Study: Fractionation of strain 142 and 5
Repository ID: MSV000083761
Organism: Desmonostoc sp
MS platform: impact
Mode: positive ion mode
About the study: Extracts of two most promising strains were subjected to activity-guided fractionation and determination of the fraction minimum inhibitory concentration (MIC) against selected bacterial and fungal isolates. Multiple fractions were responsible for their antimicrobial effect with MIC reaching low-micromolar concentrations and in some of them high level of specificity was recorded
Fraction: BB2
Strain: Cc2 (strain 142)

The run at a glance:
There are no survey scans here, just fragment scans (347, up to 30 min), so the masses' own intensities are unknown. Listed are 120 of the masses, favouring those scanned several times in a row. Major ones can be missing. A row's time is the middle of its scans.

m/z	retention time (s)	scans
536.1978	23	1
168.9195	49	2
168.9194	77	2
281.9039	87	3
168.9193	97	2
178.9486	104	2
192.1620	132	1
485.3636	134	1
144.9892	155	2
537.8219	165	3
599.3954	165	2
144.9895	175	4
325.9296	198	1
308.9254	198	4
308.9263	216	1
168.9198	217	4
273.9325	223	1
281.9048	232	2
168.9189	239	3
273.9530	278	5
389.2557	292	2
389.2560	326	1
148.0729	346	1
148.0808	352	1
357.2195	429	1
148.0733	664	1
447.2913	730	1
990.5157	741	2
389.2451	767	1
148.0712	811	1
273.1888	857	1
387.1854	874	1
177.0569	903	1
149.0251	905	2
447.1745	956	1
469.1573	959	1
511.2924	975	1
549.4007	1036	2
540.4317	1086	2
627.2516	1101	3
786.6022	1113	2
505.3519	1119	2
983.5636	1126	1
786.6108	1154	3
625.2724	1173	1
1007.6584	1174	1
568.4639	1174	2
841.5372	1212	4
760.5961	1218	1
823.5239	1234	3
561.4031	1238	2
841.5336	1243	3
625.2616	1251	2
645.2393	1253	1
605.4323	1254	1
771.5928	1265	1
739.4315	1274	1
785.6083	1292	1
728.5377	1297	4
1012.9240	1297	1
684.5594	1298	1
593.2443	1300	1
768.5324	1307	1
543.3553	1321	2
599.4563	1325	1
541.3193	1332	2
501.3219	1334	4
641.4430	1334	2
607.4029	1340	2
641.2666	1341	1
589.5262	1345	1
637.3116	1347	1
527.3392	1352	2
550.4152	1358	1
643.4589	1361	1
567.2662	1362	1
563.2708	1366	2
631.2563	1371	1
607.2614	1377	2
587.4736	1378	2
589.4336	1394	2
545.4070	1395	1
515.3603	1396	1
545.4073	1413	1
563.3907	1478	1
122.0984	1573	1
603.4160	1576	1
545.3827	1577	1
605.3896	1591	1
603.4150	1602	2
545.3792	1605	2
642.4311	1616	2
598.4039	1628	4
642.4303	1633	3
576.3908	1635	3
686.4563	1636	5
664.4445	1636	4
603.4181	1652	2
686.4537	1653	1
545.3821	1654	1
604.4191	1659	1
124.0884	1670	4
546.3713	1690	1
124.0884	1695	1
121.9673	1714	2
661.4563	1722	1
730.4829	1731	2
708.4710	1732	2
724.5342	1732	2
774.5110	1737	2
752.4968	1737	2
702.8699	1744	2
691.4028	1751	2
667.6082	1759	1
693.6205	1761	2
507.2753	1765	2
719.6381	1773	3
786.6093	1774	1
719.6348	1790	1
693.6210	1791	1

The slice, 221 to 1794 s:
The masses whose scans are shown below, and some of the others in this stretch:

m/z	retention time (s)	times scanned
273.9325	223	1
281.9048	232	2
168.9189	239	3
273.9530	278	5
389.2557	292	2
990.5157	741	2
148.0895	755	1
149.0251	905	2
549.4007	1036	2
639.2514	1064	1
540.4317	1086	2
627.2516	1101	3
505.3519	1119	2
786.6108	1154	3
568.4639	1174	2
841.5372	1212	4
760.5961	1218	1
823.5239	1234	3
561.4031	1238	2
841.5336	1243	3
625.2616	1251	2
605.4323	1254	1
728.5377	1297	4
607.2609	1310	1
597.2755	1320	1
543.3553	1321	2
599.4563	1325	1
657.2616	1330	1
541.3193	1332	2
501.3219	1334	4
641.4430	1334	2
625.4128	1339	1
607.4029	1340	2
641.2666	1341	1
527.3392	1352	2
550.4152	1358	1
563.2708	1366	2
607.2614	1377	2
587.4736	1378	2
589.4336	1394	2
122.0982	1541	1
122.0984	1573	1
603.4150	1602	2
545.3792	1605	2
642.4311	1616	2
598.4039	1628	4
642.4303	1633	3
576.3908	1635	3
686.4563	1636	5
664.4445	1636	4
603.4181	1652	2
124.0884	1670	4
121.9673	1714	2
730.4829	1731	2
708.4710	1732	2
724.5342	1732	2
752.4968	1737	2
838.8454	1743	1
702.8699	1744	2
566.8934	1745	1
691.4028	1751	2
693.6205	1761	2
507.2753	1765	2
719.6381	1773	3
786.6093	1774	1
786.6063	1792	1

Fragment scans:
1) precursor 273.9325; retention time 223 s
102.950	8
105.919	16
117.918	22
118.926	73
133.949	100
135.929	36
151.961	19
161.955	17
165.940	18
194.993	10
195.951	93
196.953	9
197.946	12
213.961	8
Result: Likely inorganic or metal-containing ion.

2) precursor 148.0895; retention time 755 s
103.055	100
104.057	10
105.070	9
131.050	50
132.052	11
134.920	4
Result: Ranked ion formulas (unconfirmed): C8H10N3+, score 0.46. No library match.

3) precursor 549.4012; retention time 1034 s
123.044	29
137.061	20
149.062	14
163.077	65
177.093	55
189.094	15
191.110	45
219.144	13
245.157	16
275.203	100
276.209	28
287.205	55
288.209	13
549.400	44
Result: The ion at 275.203 would be the monomer if this is a proton-bound dimer. Ranked ion formulas (unconfirmed): C33H57O4S+, score 0.20. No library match.

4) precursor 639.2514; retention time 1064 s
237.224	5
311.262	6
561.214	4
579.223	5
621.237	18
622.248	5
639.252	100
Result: Neutral losses: H2O to 621.237. Ranked ion formulas (unconfirmed): C34H39O12+, score 0.61. If right, neutral C34H38O12, [M+H]+. If C34H39O12+: assigned ions: 621.237 C34H37O11+, 579.223 C32H35O10+, 561.214 C32H33O9+, 237.224 C16H29O+. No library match.

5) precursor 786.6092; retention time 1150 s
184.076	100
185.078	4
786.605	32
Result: The ion is C44H85NO8P+.

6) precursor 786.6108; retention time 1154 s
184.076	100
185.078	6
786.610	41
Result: The ion is C44H85NO8P+. Likely class: Glycerophospholipids.

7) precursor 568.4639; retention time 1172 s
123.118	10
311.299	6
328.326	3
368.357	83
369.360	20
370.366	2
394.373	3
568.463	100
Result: Ion C33H62NO6+, likely [M+H]+ of C33H61NO6; structure open.
Possible structures for C33H61NO6 [M+H]+ (probability): CCCCCCCCCCCCCCCCCC(=O)OCCN1C(C)(C)CC(OC(=O)CCC(=O)O)CC1(C)C (in silico) 0.22 | something else 0.78
Assigned peaks: 568.463 = C33H62NO6+ precursor | 394.373 = C25H48NO2+ loss of C8H14O4 | 368.357 = C23H46NO2+ | 311.299 = C20H39O2+ | 123.118 = C9H15+

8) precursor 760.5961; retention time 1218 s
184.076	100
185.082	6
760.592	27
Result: Probably PC 34:1, C42H82NO8P, as [M+H]+. A better scan would help confirm this.
Assigned peaks: 760.592 = C42H83NO8P+ precursor | 185.082 = C9H13O4+

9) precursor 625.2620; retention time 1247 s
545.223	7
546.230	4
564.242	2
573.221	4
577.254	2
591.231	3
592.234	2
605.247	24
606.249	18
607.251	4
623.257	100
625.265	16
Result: Ranked ion formulas (unconfirmed): C34H41O11+, score 0.48. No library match.

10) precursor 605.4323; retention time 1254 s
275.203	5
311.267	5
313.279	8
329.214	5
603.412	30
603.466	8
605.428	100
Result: Ion formula probably C30H62NaO10+. A better scan would help confirm this.

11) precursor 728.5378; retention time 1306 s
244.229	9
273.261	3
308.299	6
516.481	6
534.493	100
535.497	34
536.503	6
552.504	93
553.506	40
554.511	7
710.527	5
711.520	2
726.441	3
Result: Neutral losses: C6H8O6 to 552.504. Ranked ion formulas (unconfirmed): C40H74NO10+, score 0.66; C47H70NO5+, score 0.16. If right, neutral C40H73NO10, [M+H]+. If C40H74NO10+: assigned product ions: 710.527 C40H72NO9+, 552.504 C34H66NO4+, 534.493 C34H64NO3+, 516.481 C34H62NO2+, 308.299 C20H38NO+, 244.229 C14H30NO2+. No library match.

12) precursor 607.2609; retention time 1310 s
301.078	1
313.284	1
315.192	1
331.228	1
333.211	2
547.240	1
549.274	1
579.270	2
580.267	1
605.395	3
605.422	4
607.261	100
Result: Neutral losses: CO to 579.270, C2H4O2 to 547.240. No formula scored well. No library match.

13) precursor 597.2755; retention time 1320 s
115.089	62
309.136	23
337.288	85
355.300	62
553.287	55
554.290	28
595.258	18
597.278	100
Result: Neutral losses: CO2 to 553.287. Low-mass fragments fit 115.089 C5H11N2O+. No formula scored well. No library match.

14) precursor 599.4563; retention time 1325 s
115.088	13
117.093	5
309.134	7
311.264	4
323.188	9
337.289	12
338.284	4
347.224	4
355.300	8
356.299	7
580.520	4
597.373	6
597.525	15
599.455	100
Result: Ion formula probably C32H64NaO8+. Another ion of the same compound would help confirm this.

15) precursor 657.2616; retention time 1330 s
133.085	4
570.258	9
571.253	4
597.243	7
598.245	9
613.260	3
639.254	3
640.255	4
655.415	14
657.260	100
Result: Neutral losses: H2O to 639.254, C2H4O2 to 597.243. No formula scored well. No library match.

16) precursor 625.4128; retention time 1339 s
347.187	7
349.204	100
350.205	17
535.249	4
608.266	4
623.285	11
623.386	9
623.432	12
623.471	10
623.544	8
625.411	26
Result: Ion formula probably C36H58NaO7+. Another ion of the same compound would help confirm this.

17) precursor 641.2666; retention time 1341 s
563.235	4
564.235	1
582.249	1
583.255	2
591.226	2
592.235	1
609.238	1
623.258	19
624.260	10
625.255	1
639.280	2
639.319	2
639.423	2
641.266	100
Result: Ion C35H37N4O8+, likely [M+H]+ of C35H36N4O8; structure open. A better scan would help confirm this.
Assigned peaks: 641.266 = C35H37N4O8+ precursor | 623.258 = C35H35N4O7+ loss of H2O | 609.238 = C34H33N4O7+ loss of CH4O | 591.226 = C34H31N4O6+ | 583.255 = C33H35N4O6+ loss of C2H2O2 | 564.235 = C30H34N3O8+ loss of C5H3N | 563.235 = C33H31N4O5+ loss of C2H6O3

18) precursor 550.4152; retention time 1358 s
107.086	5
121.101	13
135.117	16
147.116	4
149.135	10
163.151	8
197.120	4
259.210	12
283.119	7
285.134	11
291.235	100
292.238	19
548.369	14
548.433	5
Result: Low-mass fragments fit 163.151 C12H19+, 149.135 C11H17+. No formula scored well. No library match.

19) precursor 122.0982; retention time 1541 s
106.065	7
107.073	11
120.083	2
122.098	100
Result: [M+H]+ of C8H11N; best candidate, uncertain: N,N-Dimethylaniline, CN(C)c1ccccc1. A better scan would help confirm this.
Possible structures for C8H11N [M+H]+ (probability): N,N-Dimethylaniline, CN(C)c1ccccc1 0.53 | 2,4,6-Trimethylpyridine, Cc1cc(C)nc(C)c1 0.04 | something else 0.43
Assigned peaks: 122.098 = C8H12N+ precursor | 106.065 = C7H8N+ loss of CH4

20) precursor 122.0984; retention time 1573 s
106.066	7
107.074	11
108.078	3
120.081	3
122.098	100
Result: Tentatively N,N-Dimethylaniline, CN(C)c1ccccc1 or a related isomer (C8H11N, [M+H]+).
Possible structures for C8H11N [M+H]+ (probability): N,N-Dimethylaniline, CN(C)c1ccccc1 0.38 | 2,4,6-Trimethylpyridine, Cc1cc(C)nc(C)c1 0.05 | something else 0.57
Assigned peaks: 122.098 = C8H12N+ precursor | 106.066 = C7H8N+ loss of CH4

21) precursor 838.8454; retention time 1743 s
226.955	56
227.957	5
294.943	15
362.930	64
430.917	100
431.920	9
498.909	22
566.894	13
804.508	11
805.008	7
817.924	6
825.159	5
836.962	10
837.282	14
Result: Likely salt cluster ion: C12H12O24Na13+.

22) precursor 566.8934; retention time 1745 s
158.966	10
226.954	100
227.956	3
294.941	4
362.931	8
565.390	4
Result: Likely salt cluster ion.

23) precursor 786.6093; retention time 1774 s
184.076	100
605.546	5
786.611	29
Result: Ion formula probably C44H85NO8P+. Likely class: Glycerophospholipids. A better scan would help confirm this.

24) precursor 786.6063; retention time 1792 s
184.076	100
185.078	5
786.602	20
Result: Ion formula probably C44H85NO8P+. Likely class: Glycerophospholipids. A better scan would help confirm this.

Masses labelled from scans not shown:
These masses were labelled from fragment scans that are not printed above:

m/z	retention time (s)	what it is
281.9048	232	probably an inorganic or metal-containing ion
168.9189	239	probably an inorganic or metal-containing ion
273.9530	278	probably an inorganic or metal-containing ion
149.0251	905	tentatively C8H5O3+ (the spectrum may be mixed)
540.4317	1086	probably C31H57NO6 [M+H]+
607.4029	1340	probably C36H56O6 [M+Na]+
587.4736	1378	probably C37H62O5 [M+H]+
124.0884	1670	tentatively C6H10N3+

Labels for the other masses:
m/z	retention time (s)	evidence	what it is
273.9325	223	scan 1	probably an inorganic or metal-containing ion
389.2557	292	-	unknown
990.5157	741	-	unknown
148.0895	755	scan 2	unknown
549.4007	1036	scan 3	unknown
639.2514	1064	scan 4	unknown
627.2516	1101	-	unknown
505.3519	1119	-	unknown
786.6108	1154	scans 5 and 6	C44H85NO8P+
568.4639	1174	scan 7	probably C33H61NO6 [M+H]+
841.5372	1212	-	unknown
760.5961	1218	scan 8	likely PC 34:1, C42H82NO8P [M+H]+
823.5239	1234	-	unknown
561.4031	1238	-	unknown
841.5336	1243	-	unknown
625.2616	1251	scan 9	unknown
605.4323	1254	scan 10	tentatively C30H62NaO10+
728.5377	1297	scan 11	unknown
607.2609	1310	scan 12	unknown
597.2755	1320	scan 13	unknown
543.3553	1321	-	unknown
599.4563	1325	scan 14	tentatively C32H64NaO8+
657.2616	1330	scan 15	unknown
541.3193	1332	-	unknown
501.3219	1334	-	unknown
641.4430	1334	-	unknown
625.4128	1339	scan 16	tentatively C36H58NaO7+
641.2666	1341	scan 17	probably C35H36N4O8 [M+H]+
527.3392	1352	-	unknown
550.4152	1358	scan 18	unknown
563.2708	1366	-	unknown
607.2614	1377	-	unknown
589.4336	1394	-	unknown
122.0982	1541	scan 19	tentatively N,N-Dimethylaniline, C8H11N [M+H]+, usually a lab contaminant
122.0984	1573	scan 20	tentatively N,N-Dimethylaniline or an isomer, C8H11N [M+H]+, usually a lab contaminant
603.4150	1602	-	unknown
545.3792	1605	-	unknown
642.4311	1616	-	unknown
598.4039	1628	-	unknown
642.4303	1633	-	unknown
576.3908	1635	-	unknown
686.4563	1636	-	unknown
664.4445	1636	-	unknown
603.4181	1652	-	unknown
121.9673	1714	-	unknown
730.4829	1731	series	likely a PEG-type polymer or detergent, one of a series 44.026 Da apart in neutral mass
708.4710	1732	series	likely a PEG-type polymer or detergent, one of a series 44.026 Da apart in neutral mass
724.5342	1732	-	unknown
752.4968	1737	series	likely a PEG-type polymer or detergent, one of a series 44.026 Da apart in neutral mass
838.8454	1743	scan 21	probably a salt cluster ion
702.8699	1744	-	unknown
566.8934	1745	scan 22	probably a salt cluster ion
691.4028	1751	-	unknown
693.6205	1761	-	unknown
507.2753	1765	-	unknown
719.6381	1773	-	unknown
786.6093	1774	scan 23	tentatively C44H85NO8P+
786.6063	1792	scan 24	tentatively C44H85NO8P+